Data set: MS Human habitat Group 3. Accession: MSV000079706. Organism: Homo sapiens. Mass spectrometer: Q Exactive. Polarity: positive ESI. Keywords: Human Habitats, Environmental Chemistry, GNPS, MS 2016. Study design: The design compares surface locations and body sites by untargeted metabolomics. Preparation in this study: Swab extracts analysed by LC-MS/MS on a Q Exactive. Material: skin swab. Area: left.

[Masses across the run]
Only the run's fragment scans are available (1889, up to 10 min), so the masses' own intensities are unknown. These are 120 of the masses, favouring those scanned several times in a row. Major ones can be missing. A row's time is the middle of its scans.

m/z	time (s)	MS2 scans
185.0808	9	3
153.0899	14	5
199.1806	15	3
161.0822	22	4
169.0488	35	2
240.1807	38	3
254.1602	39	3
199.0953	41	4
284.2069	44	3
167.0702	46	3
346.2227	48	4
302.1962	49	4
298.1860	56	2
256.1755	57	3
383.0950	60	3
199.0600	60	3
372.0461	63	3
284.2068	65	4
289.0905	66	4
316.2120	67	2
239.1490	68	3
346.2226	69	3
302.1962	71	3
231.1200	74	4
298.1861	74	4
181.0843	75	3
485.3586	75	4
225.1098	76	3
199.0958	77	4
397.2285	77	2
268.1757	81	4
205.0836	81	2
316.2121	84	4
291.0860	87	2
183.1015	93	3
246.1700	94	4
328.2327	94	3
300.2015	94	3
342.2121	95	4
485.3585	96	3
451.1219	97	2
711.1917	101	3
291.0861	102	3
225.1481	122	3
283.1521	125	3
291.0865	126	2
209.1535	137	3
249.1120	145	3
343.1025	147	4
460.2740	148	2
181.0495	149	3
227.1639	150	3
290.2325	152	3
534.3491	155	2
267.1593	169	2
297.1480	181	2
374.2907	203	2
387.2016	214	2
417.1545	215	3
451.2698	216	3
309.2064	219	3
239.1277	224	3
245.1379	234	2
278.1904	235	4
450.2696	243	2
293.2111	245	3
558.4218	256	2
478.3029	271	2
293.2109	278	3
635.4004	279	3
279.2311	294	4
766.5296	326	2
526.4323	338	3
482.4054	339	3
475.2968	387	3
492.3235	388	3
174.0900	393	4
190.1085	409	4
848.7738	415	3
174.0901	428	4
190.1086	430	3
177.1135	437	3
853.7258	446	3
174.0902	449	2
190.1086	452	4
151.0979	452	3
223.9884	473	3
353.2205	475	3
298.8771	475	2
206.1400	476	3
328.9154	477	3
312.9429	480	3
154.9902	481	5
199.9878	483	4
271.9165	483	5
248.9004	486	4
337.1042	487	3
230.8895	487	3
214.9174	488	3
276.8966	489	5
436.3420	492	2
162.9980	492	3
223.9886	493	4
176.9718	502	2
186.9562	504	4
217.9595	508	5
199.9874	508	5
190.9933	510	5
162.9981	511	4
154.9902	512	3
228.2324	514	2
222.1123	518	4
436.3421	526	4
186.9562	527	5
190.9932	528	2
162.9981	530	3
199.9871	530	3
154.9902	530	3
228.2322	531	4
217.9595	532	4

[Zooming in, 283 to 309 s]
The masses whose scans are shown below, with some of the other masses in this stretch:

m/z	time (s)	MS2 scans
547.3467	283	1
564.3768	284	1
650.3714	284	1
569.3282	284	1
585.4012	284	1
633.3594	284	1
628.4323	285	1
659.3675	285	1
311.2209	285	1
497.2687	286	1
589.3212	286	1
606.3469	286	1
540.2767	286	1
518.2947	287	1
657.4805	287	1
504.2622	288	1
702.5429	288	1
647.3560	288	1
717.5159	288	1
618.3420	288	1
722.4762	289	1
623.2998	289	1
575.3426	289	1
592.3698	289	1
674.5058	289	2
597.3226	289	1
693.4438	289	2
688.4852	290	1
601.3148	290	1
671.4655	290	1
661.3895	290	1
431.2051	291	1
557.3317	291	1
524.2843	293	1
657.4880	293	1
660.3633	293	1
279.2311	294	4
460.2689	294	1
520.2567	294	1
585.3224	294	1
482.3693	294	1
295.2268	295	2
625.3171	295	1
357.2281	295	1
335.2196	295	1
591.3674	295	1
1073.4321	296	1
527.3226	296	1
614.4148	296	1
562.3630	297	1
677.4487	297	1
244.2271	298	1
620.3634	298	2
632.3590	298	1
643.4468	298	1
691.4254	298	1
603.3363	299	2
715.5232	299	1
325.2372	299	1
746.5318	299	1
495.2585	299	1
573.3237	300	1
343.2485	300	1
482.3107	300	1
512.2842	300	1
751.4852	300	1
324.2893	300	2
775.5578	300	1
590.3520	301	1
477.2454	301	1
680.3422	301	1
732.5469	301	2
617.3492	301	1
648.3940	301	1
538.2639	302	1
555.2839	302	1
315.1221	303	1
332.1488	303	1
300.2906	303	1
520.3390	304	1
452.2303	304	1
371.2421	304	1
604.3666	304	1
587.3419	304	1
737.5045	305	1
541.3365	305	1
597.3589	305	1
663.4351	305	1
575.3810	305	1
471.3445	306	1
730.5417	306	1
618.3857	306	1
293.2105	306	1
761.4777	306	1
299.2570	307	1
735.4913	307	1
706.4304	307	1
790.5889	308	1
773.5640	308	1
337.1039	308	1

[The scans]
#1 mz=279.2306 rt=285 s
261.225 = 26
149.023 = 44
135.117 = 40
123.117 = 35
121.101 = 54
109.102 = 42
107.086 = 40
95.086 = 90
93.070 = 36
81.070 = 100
C18H30O2, seen as [M+H]+: FA 18:3. Compound class: fatty acid.
Peak assignments: 81.070: C6H9+ | 93.070: C7H9+ | 95.086: C7H11+ | 107.086: C8H11+ | 109.102: C8H13+ | 121.101: C9H13+ | 123.117: C9H15+ | 135.117: C10H15+

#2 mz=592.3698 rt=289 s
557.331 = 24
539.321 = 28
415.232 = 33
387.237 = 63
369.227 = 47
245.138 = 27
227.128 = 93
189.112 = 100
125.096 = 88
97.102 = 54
Ion C29H54NO11+, likely [M+NH4]+ of C29H50O11; structure open. (p = 0.99).
Peak assignments: 97.102: C7H13+ | 125.096: C8H13O+ | 189.112: C9H17O4+ | 227.128: C12H19O4+ | 245.138: C12H21O5+ | 369.227: C20H33O6+ | 387.237: C20H35O7+ | 415.232: C21H35O8+ | 539.321: C29H47O9+ | 557.331: C29H49O10+

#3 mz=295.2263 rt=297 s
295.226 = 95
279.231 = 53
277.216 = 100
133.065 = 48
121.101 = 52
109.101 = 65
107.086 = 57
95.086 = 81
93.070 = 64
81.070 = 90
The ion is C18H31O3+. (p = 1.00).
Peak assignments: 81.070: C6H9+ | 93.070: C7H9+ | 95.086: C7H11+ | 107.086: C8H11+ | 109.101: C8H13+ | 121.101: C9H13+ | 133.065: C9H9O+ | 277.216: C18H29O2+ | 295.226: C18H31O3+ (precursor)

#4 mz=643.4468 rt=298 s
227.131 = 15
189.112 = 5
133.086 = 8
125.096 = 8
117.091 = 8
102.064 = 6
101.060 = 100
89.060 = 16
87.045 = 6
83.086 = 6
By mass alone: 125.096 C8H13O+, 117.091 C6H13O2+, 101.060 C5H9O2+, 89.060 C4H9O2+, 87.045 C4H7O2+, 83.086 C6H11+. Possible markers: 89.060 (polyethylene glycol unit). Ranked ion formulas (unconfirmed): C41H59N2O4+ 0.21.

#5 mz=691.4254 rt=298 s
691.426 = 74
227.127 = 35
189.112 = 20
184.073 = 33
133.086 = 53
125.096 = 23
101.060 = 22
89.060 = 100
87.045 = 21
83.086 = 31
By mass alone: 125.096 C8H13O+, 101.060 C5H9O2+, 89.060 C4H9O2+, 87.045 C4H7O2+, 83.086 C6H11+. Possible markers: 89.060 (polyethylene glycol unit).

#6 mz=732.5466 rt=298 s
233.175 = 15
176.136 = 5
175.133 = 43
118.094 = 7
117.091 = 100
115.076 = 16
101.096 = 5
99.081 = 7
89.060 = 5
[M+NH4]+ of C36H74O13; best candidate, uncertain: PPG (12), CC(O)COC(C)COC(C)COC(C)COC(C)COC(C)COC(C)COC(C)COC(C)COC(C)COC(C)COC(C)CO. (p = 0.69). Class: Organooxygen compounds.
Peak assignments: 89.060: C4H9O2+ | 99.081: C6H11O+ | 101.096: C6H13O+ | 115.076: C6H11O2+ | 117.091: C6H13O2+ | 175.133: C9H19O3+ | 233.175: C12H25O4+
Possible structures for C36H74O13 [M+NH4]+ (probability): PPG (12), CC(O)COC(C)COC(C)COC(C)COC(C)COC(C)COC(C)COC(C)COC(C)COC(C)COC(C)COC(C)CO: 0.69 | OCCCOCCCOCCCOCCCOCCCOCCCOCCCOCCCOCCCOCCCOCCCOCCCO: 0.05 | something else: 0.26

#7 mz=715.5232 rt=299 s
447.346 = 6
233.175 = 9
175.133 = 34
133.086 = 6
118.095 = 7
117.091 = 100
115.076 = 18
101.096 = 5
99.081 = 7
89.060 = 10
Comes out with scan 6, and the two masses fit one molecule, C36H74O13, as [M+NH4]+ there and [M+H]+ here. Tentatively PPG (12), CC(O)COC(C)COC(C)COC(C)COC(C)COC(C)COC(C)COC(C)COC(C)COC(C)COC(C)COC(C)CO or a related isomer (C36H74O13, [M+H]+). A better scan would help confirm this. (p = 0.52).
Peak assignments: 89.060: C4H9O2+ | 99.081: C6H11O+ | 101.096: C6H13O+ | 115.076: C6H11O2+ | 117.091: C6H13O2+ | 175.133: C9H19O3+ | 233.175: C12H25O4+
Possible structures for C36H74O13 [M+H]+ (probability): PPG (12), CC(O)COC(C)COC(C)COC(C)COC(C)COC(C)COC(C)COC(C)COC(C)COC(C)COC(C)COC(C)CO: 0.43 | something else: 0.57

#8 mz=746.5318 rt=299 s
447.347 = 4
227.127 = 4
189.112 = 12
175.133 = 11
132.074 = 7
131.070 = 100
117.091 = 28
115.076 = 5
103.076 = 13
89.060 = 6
Ranked ion formulas (unconfirmed): C40H77NO9P+ 0.69. The first would be C40H76NO9P as [M+H]+. Under C40H77NO9P+: fragments: 447.347 C28H47O4+, 227.127 C12H19O4+, 189.112 C9H17O4+, 175.133 C9H19O3+, 131.070 C6H11O3+, 117.091 C6H13O2+, 115.076 C6H11O2+, 103.076 C5H11O2+.

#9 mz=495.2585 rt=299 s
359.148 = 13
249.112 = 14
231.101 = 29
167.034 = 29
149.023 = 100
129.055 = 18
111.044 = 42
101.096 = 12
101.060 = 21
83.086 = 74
The ion is C26H39O9+. (p = 0.96).
Peak assignments: 83.086: C6H11+ | 101.060: C5H9O2+ | 101.096: C6H13O+ | 111.044: C6H7O2+ | 129.055: C6H9O3+ | 149.023: C8H5O3+ | 167.034: C8H7O4+ | 231.101: C14H15O3+ | 249.112: C14H17O4+

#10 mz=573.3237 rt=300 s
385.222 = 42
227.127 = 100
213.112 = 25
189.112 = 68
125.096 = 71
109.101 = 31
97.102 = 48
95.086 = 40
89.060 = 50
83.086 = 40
By mass alone: 125.096 C8H13O+, 109.101 C8H13+, 97.102 C7H13+, 95.086 C7H11+, 89.060 C4H9O2+, 83.086 C6H11+. Possible markers: 89.060 (polyethylene glycol unit). Ranked ion formulas (unconfirmed): C27H50NaO11+ 0.25.

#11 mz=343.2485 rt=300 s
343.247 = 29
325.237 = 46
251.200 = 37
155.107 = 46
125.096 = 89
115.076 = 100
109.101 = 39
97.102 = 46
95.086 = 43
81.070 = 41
Ion C19H35O5+, likely [M+H]+ of C19H34O5; structure open. (p = 0.78).
Peak assignments: 81.070: C6H9+ | 95.086: C7H11+ | 97.102: C7H13+ | 109.101: C8H13+ | 115.076: C6H11O2+ | 125.096: C8H13O+ | 155.107: C9H15O2+ | 251.200: C16H27O2+ | 325.237: C19H33O4+ | 343.247: C19H35O5+ (precursor)

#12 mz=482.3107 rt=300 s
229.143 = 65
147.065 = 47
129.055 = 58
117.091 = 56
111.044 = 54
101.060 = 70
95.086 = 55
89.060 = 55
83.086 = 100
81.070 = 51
Tentative composition C26H44NO7+. (p = 0.79).
Peak assignments: 81.070: C6H9+ | 83.086: C6H11+ | 95.086: C7H11+ | 101.060: C5H9O2+ | 111.044: C6H7O2+ | 117.091: C6H13O2+ | 129.055: C6H9O3+ | 147.065: C6H11O4+ | 229.143: C12H21O4+

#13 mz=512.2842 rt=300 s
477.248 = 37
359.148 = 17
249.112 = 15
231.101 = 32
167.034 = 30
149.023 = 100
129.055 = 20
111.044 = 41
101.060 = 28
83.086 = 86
Tentative composition C26H42NO9+. (p = 0.55).
Peak assignments: 83.086: C6H11+ | 101.060: C5H9O2+ | 111.044: C6H7O2+ | 129.055: C6H9O3+ | 149.023: C8H5O3+ | 167.034: C8H7O4+ | 231.101: C14H15O3+ | 249.112: C14H17O4+ | 477.248: C26H37O8+
Possible structures for C26H38O9 [M+NH4]+ (probability): O=C(O)CCCCC(=O)OCCCCCCOC(=O)c1ccc(C(=O)OCCCCCCO)cc1: 0.24 | something else: 0.76

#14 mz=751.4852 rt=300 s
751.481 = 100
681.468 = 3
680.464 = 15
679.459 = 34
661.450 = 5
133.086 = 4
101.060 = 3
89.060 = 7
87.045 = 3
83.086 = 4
By mass alone: 101.060 C5H9O2+, 89.060 C4H9O2+, 87.045 C4H7O2+, 83.086 C6H11+. Possible markers: 89.060 (polyethylene glycol unit).

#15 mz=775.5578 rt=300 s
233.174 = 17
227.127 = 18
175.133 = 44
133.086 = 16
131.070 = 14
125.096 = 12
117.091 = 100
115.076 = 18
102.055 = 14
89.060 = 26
By mass alone: 131.070 C6H11O3+, 125.096 C8H13O+, 117.091 C6H13O2+, 115.076 C6H11O2+, 102.055 C4H8NO2+, 89.060 C4H9O2+. Possible markers: 89.060 (polyethylene glycol unit).

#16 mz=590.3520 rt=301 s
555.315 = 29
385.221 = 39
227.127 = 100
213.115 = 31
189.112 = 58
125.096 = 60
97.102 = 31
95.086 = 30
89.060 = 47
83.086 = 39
Tentative composition C29H52NO11+. A better scan would help confirm this. (p = 0.72).
Peak assignments: 83.086: C6H11+ | 89.060: C4H9O2+ | 95.086: C7H11+ | 97.102: C7H13+ | 125.096: C8H13O+ | 189.112: C9H17O4+ | 213.115: C14H15NO+• | 227.127: C12H19O4+ | 385.221: C20H33O7+ | 555.315: C29H47O10+

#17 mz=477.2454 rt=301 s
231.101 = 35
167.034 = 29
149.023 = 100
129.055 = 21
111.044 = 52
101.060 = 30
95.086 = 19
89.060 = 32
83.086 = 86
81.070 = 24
By mass alone: 129.055 C6H9O3+, 111.044 C6H7O2+, 101.060 C5H9O2+, 95.086 C7H11+, 89.060 C4H9O2+, 83.086 C6H11+, 81.070 C6H9+. Possible markers: 89.060 (polyethylene glycol unit). Ranked ion formulas (unconfirmed): C24H38NaO8+ 0.18.

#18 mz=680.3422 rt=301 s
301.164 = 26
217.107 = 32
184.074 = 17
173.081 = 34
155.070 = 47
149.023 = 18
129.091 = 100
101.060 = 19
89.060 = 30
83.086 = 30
By mass alone: 129.091 C7H13O2+, 101.060 C5H9O2+, 89.060 C4H9O2+, 83.086 C6H11+. Possible markers: 89.060 (polyethylene glycol unit). Ranked ion formulas (unconfirmed): C38H50NO10+ 0.45.

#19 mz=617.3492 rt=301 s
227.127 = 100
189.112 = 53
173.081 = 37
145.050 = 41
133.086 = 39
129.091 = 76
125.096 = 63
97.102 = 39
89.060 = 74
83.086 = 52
Tentative composition C31H53O12+.
Peak assignments: 83.086: C6H11+ | 89.060: C4H9O2+ | 97.102: C7H13+ | 125.096: C8H13O+ | 129.091: C7H13O2+ | 145.050: C6H9O4+ | 173.081: C8H13O4+ | 189.112: C9H17O4+ | 227.127: C12H19O4+

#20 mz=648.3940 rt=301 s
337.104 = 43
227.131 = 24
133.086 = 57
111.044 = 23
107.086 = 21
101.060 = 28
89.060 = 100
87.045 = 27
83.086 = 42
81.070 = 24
Tentative composition C32H58NO12+. A better scan would help confirm this. (p = 0.85).
Peak assignments: 81.070: C6H9+ | 83.086: C6H11+ | 87.045: C4H7O2+ | 89.060: C4H9O2+ | 101.060: C5H9O2+ | 107.086: C8H11+ | 111.044: C6H7O2+ | 227.131: C15H17NO+•

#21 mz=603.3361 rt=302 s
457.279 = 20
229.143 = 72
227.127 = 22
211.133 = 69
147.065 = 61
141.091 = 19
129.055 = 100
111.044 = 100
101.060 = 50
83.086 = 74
Tentative composition C30H51O12+.
Peak assignments: 83.086: C6H11+ | 101.060: C5H9O2+ | 111.044: C6H7O2+ | 129.055: C6H9O3+ | 141.091: C8H13O2+ | 147.065: C6H11O4+ | 211.133: C12H19O3+ | 227.127: C12H19O4+ | 229.143: C12H21O4+ | 457.279: C24H41O8+

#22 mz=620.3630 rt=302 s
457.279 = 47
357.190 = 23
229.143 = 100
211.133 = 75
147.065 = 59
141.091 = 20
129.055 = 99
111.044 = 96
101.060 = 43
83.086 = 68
Ion C30H54NO12+, likely [M+NH4]+ of C30H50O12; structure open. (p = 0.83).
Peak assignments: 83.086: C6H11+ | 101.060: C5H9O2+ | 111.044: C6H7O2+ | 129.055: C6H9O3+ | 141.091: C8H13O2+ | 147.065: C6H11O4+ | 211.133: C12H19O3+ | 229.143: C12H21O4+ | 357.190: C18H29O7+ | 457.279: C24H41O8+
Possible structures for C30H50O12 [M+NH4]+ (probability): O=C(O)CCCCC(=O)OCCCCCCOC(=O)CCCCC(=O)OCCCCCCOC(=O)CCCCC(=O)O (in silico): 0.21 | something else: 0.79

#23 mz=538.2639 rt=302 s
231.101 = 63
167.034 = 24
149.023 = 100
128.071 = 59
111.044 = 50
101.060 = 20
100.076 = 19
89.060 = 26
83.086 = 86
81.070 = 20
Ranked ion formulas (unconfirmed): C27H40NO10+ 0.87. Under C27H40NO10+: fragments: 231.101 C14H15O3+, 167.034 C8H7O4+, 149.023 C8H5O3+, 128.071 C6H10NO2+, 111.044 C6H7O2+, 101.060 C5H9O2+, 100.076 C5H10NO+, 89.060 C4H9O2+, 83.086 C6H11+, 81.070 C6H9+.

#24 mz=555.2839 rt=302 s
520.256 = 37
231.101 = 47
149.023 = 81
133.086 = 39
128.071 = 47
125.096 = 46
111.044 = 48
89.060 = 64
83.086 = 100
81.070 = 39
By mass alone: 128.071 C6H10NO2+, 125.096 C8H13O+, 111.044 C6H7O2+, 89.060 C4H9O2+, 83.086 C6H11+, 81.070 C6H9+. Possible markers: 89.060 (polyethylene glycol unit).

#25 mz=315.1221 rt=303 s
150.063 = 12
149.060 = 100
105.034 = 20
[M+H]+ of C18H18O5; best candidate, uncertain: Diethylene glycol dibenzoate, O=C(OCCOCCOC(=O)c1ccccc1)c1ccccc1. (p = 0.54).
Peak assignments: 105.034: C7H5O+ | 149.060: C9H9O2+
Possible structures for C18H18O5 [M+H]+ (probability): Diethylene glycol dibenzoate, O=C(OCCOCCOC(=O)c1ccccc1)c1ccccc1: 0.54 | something else: 0.46

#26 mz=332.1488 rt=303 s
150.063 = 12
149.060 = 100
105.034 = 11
Elutes with scan 25, and together they fit one molecule, C18H18O5, as [M+H]+ there and [M+NH4]+ here. C18H18O5, seen as [M+NH4]+; assigned to Diethylene glycol dibenzoate, O=C(OCCOCCOC(=O)c1ccccc1)c1ccccc1. (p = 0.97).
Peak assignments: 105.034: C7H5O+ benzoyl | 149.060: C9H9O2+ (piece *CCOC(=O)c1ccccc1)
Possible structures for C18H18O5 [M+NH4]+ (probability): Diethylene glycol dibenzoate, O=C(OCCOCCOC(=O)c1ccccc1)c1ccccc1: 0.97 | something else: 0.03

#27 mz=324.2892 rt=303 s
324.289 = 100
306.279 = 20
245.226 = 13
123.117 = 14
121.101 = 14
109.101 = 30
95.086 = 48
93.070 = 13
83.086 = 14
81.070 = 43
The ion is C20H38NO2+. (p = 1.00).
Peak assignments: 81.070: C6H9+ | 83.086: C6H11+ | 93.070: C7H9+ | 95.086: C7H11+ | 109.101: C8H13+ | 121.101: C9H13+ | 123.117: C9H15+ | 245.226: C18H29+ | 306.279: C20H36NO+ | 324.289: C20H38NO2+ (precursor)

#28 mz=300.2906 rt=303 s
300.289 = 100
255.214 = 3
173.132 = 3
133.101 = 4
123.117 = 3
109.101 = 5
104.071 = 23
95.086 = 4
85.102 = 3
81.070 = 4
The ion is C18H38NO2+. (p = 1.00).
Peak assignments: 81.070: C6H9+ | 85.102: C6H13+ | 95.086: C7H11+ | 104.071: C4H10NO2+ | 109.101: C8H13+ | 123.117: C9H15+ | 300.289: C18H38NO2+ (precursor)

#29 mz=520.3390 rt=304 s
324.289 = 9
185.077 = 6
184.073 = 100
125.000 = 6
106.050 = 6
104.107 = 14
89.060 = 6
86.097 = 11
lysophosphatidylcholine; LPC 18:2; C26H50NO7P; [M+H]+.
Peak assignments: 86.097: C5H12N+ | 104.107: C5H14NO+ | 106.050: C3H8NO3+ | 125.000: C2H6O4P+ | 184.073: C5H15NO4P+ | 324.289: C20H38NO2+

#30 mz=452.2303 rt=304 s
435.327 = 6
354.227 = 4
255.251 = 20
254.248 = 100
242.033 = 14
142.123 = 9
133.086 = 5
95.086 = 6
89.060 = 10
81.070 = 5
Tentative composition C20H38NO8S+. (p = 0.57).
Peak assignments: 81.070: C6H9+ | 89.060: C4H9O2+ | 95.086: C7H11+ | 142.123: C8H16NO+ | 242.033: C6H12NO7S+ | 254.248: C16H32NO+ | 354.227: C19H32NO5+
Possible structures for C20H37NO8S [M+H]+ (probability): 4-oxo-2-sulfo-4-[2-(tetradecanoylamino)ethoxy]butanoic acid, CCCCCCCCCCCCCC(O)=NCCOC(=O)CC(C(=O)O)S(=O)(=O)O: 0.19 | something else: 0.81

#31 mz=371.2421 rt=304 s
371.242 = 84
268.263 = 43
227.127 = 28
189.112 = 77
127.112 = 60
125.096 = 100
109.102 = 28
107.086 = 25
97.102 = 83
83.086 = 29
Ion C20H35O6+, likely [M+H]+ of C20H34O6; structure open. (p = 0.82).
Peak assignments: 83.086: C6H11+ | 97.102: C7H13+ | 107.086: C8H11+ | 109.102: C8H13+ | 125.096: C8H13O+ | 127.112: C8H15O+ | 189.112: C9H17O4+ | 227.127: C12H19O4+ | 371.242: C20H35O6+ (precursor)

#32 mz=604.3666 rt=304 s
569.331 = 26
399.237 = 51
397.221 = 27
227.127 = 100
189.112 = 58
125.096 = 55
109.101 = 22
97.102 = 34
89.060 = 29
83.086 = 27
Tentative composition C30H54NO11+.
Peak assignments: 83.086: C6H11+ | 89.060: C4H9O2+ | 97.102: C7H13+ | 109.101: C8H13+ | 125.096: C8H13O+ | 189.112: C9H17O4+ | 227.127: C12H19O4+ | 397.221: C21H33O7+ | 399.237: C21H35O7+ | 569.331: C30H49O10+

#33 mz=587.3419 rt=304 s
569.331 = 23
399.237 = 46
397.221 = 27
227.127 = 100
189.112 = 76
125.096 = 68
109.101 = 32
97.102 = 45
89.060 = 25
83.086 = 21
Tentative composition C30H51O11+. (p = 0.62).
Peak assignments: 83.086: C6H11+ | 89.060: C4H9O2+ | 97.102: C7H13+ | 109.101: C8H13+ | 125.096: C8H13O+ | 189.112: C9H17O4+ | 227.127: C12H19O4+ | 397.221: C21H33O7+ | 399.237: C21H35O7+ | 569.331: C30H49O10+

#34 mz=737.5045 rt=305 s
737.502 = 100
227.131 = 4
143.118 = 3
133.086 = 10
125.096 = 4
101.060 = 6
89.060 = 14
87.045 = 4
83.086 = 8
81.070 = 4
Elutes with scan 6, and together they fit one molecule, C36H74O13, as [M+NH4]+ there and [M+Na]+ here. Tentatively PPG (12), CC(O)COC(C)COC(C)COC(C)COC(C)COC(C)COC(C)COC(C)COC(C)COC(C)COC(C)COC(C)CO or a related isomer (C36H74O13, [M+Na]+). This ion alone may not settle the call. (p = 0.50).
Peak assignments: 81.070: C6H9+ | 83.086: C6H11+ | 87.045: C4H7O2+ | 89.060: C4H9O2+ | 101.060: C5H9O2+ | 125.096: C8H13O+ | 737.502: C36H74NaO13+ (precursor)

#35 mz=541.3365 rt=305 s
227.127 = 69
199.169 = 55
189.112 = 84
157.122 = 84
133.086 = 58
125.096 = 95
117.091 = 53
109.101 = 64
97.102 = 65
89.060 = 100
By mass alone: 157.122 C9H17O2+, 125.096 C8H13O+, 117.091 C6H13O2+, 109.101 C8H13+, 97.102 C7H13+, 89.060 C4H9O2+. Possible markers: 89.060 (polyethylene glycol unit).

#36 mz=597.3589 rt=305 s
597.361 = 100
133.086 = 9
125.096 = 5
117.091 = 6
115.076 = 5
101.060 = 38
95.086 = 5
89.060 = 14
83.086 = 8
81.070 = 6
By mass alone: 125.096 C8H13O+, 117.091 C6H13O2+, 115.076 C6H11O2+, 101.060 C5H9O2+, 95.086 C7H11+, 89.060 C4H9O2+, 83.086 C6H11+, 81.070 C6H9+. Possible markers: 89.060 (polyethylene glycol unit). Ranked ion formulas (unconfirmed): C27H53N2O12+ 0.12.

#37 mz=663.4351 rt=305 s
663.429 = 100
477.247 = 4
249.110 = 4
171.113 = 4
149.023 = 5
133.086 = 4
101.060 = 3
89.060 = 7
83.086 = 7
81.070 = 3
By mass alone: 171.113 C8H15N2O2+, 101.060 C5H9O2+, 89.060 C4H9O2+, 83.086 C6H11+, 81.070 C6H9+. Possible markers: 89.060 (polyethylene glycol unit).

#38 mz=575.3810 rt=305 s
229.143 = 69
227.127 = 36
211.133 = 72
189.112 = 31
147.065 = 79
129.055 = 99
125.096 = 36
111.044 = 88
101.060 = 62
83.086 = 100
By mass alone: 129.055 C6H9O3+, 125.096 C8H13O+, 111.044 C6H7O2+, 101.060 C5H9O2+, 83.086 C6H11+. Ranked ion formulas (unconfirmed): C30H55O10+ 0.21.

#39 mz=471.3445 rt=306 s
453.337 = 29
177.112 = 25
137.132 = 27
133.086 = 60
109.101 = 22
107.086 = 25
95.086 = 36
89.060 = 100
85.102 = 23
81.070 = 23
Ion C30H47O4+, likely [M+H]+ of C30H46O4; structure open. (p = 0.86).
Peak assignments: 81.070: C6H9+ | 85.102: C6H13+ | 95.086: C7H11+ | 107.086: C8H11+ | 109.101: C8H13+ | 137.132: C10H17+ | 453.337: C30H45O3+

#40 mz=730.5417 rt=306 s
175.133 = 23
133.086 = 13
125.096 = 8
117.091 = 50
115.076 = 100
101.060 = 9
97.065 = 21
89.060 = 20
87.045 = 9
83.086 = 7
By mass alone: 125.096 C8H13O+, 117.091 C6H13O2+, 115.076 C6H11O2+, 101.060 C5H9O2+, 97.065 C6H9O+, 89.060 C4H9O2+, 87.045 C4H7O2+, 83.086 C6H11+. Possible markers: 89.060 (polyethylene glycol unit).

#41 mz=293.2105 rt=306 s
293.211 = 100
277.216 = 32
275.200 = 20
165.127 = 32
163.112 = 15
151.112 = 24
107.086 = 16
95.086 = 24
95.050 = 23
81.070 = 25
The ion is C18H29O3+. (p = 1.00). Class: Fatty Acyls.
Peak assignments: 81.070: C6H9+ | 95.050: C6H7O+ | 95.086: C7H11+ | 107.086: C8H11+ | 151.112: C10H15O+ | 163.112: C11H15O+ | 165.127: C11H17O+ | 275.200: C18H27O2+ | 293.211: C18H29O3+ (precursor)

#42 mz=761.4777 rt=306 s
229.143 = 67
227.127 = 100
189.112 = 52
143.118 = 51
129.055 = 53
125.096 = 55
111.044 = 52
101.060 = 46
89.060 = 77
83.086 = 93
By mass alone: 129.055 C6H9O3+, 125.096 C8H13O+, 111.044 C6H7O2+, 101.060 C5H9O2+, 89.060 C4H9O2+, 83.086 C6H11+. Possible markers: 89.060 (polyethylene glycol unit).

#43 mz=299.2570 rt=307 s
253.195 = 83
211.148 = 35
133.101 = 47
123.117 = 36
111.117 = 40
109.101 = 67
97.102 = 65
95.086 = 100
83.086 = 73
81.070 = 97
Ion C18H35O3+, likely [M+H]+ of C18H34O3; structure open. (p = 0.74).
Peak assignments: 81.070: C6H9+ | 83.086: C6H11+ | 95.086: C7H11+ | 97.102: C7H13+ | 109.101: C8H13+ | 111.117: C8H15+ | 123.117: C9H15+
Possible structures for C18H34O3 [M+H]+ (probability): FA 18:1+1O, CCCCCCCCC1OC1CCCCCCCC(=O)O: 0.09 | 9-Oxooctadecanoic acid, CCCCCCCCCC(=O)CCCCCCCC(=O)O: 0.04 | something else: 0.87

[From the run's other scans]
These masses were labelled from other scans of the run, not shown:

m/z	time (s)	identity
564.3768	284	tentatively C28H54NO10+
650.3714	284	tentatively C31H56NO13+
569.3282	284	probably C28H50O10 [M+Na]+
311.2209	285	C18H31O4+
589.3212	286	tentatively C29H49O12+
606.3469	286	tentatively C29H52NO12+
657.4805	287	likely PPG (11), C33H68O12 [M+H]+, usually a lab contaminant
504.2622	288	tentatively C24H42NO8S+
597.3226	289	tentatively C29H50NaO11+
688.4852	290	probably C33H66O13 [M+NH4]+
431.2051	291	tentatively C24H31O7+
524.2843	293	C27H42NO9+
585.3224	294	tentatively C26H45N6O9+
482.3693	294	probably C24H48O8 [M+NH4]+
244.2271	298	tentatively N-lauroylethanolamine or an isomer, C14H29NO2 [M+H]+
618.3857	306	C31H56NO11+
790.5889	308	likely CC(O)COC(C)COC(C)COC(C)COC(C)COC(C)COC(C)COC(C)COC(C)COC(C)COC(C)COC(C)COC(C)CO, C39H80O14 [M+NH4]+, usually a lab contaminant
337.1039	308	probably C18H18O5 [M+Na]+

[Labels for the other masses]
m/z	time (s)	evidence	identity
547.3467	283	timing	probably [M+H]+ of the molecule that gives 569.3282 (C28H50O10)
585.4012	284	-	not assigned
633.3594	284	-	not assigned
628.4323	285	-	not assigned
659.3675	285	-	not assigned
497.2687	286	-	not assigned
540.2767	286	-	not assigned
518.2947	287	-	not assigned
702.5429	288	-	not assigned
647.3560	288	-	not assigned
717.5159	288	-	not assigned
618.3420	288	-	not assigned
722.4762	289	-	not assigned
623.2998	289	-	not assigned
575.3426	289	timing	probably [M+H]+ of the molecule that gives 592.3698 (C29H50O11)
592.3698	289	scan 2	probably C29H50O11 [M+NH4]+
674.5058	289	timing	probably [M+NH4]+ of the molecule that gives 657.4805 (likely PPG (11)), usually a lab contaminant
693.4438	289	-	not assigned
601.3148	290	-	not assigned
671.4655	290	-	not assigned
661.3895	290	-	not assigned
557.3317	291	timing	probably [M+H-H2O]+ of the molecule that gives 592.3698 (C29H50O11)
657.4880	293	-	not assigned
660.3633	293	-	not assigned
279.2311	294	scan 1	putatively FA 18:3, C18H30O2 [M+H]+
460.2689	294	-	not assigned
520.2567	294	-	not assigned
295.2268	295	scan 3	C18H31O3+
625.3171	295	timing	probably [M+Na]+ of the molecule that gives 620.3634 (C30H50O12)
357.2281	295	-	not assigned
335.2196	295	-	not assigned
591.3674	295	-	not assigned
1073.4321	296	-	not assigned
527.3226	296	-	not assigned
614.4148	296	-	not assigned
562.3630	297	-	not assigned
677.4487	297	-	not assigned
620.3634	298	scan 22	probably C30H50O12 [M+NH4]+
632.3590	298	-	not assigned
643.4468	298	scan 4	not assigned
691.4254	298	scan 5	not assigned
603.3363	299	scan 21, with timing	probably [M+H]+ of the molecule that gives 620.3634 (C30H50O12)
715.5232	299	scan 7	tentatively PPG (12) or an isomer, C36H74O13 [M+H]+, usually a lab contaminant
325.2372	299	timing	probably [M+H-H2O]+ of the molecule that gives 343.2485 (C19H34O5)
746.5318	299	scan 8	not assigned
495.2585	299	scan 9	C26H39O9+
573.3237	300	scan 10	not assigned
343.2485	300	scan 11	probably C19H34O5 [M+H]+
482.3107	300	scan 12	tentatively C26H44NO7+
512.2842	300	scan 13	tentatively C26H42NO9+
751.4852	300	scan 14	not assigned
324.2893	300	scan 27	C20H38NO2+
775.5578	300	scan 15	not assigned
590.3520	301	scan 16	tentatively C29H52NO11+
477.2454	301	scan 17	not assigned
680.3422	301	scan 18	not assigned
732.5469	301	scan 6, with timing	probably [M+NH4]+ of the molecule that gives 715.5232 (tentatively PPG (12) or an isomer), usually a lab contaminant
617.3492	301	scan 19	tentatively C31H53O12+
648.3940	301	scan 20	tentatively C32H58NO12+
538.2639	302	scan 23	not assigned
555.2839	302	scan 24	not assigned
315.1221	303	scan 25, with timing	probably [M+H]+ of the molecule that gives 332.1488 (Diethylene glycol dibenzoate), usually a lab contaminant
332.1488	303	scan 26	Diethylene glycol dibenzoate, C18H18O5 [M+NH4]+, usually a lab contaminant
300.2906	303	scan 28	C18H38NO2+
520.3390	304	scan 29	LPC 18:2, C26H50NO7P [M+H]+
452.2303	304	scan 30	tentatively C20H38NO8S+
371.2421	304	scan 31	probably C20H34O6 [M+H]+
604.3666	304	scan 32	tentatively C30H54NO11+
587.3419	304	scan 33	tentatively C30H51O11+
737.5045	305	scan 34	tentatively PPG (12) or an isomer, C36H74O13 [M+Na]+, usually a lab contaminant
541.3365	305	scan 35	not assigned
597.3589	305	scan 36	not assigned
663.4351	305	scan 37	not assigned
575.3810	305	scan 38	not assigned
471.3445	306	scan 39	probably C30H46O4 [M+H]+
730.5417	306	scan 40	not assigned
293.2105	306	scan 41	C18H29O3+
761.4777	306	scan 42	not assigned
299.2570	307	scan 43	probably C18H34O3 [M+H]+
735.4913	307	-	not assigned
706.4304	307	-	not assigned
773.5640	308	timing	probably [M+H]+ of the molecule that gives 790.5889 (C39H80O14), usually a lab contaminant

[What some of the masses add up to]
- At 284 s, 2 masses probably come from one molecule, C28H50O10: 569.3282 [M+Na]+ and 547.3467 [M+H]+.
- At 287 s, 2 masses probably come from one molecule, likely PPG (11) (C33H68O12), usually a lab contaminant: 657.4805 [M+H]+ and 674.5058 [M+NH4]+.
- At 289 s, 3 masses probably come from one molecule, C29H50O11: 592.3698 [M+NH4]+, 575.3426 [M+H]+ and 557.3317 [M+H-H2O]+.
- At 298 s, 3 masses probably come from one molecule, C30H50O12: 620.3634 [M+NH4]+, 603.3363 [M+H]+ and 625.3171 [M+Na]+.
- At 299 s, 2 masses probably come from one molecule, tentatively PPG (12) or an isomer (C36H74O13), usually a lab contaminant: 715.5232 [M+H]+ and 732.5469 [M+NH4]+.
- At 300 s, 2 masses probably come from one molecule, C19H34O5: 343.2485 [M+H]+ and 325.2372 [M+H-H2O]+.
- At 303 s, 2 masses probably come from one molecule, Diethylene glycol dibenzoate (C18H18O5), usually a lab contaminant: 332.1488 [M+NH4]+ and 315.1221 [M+H]+.
- At 308 s, 2 masses probably come from one molecule, likely CC(O)COC(C)COC(C)COC(C)COC(C)COC(C)COC(C)COC(C)COC(C)COC(C)COC(C)COC(C)COC(C)CO (C39H80O14), usually a lab contaminant: 790.5889 [M+NH4]+ and 773.5640 [M+H]+.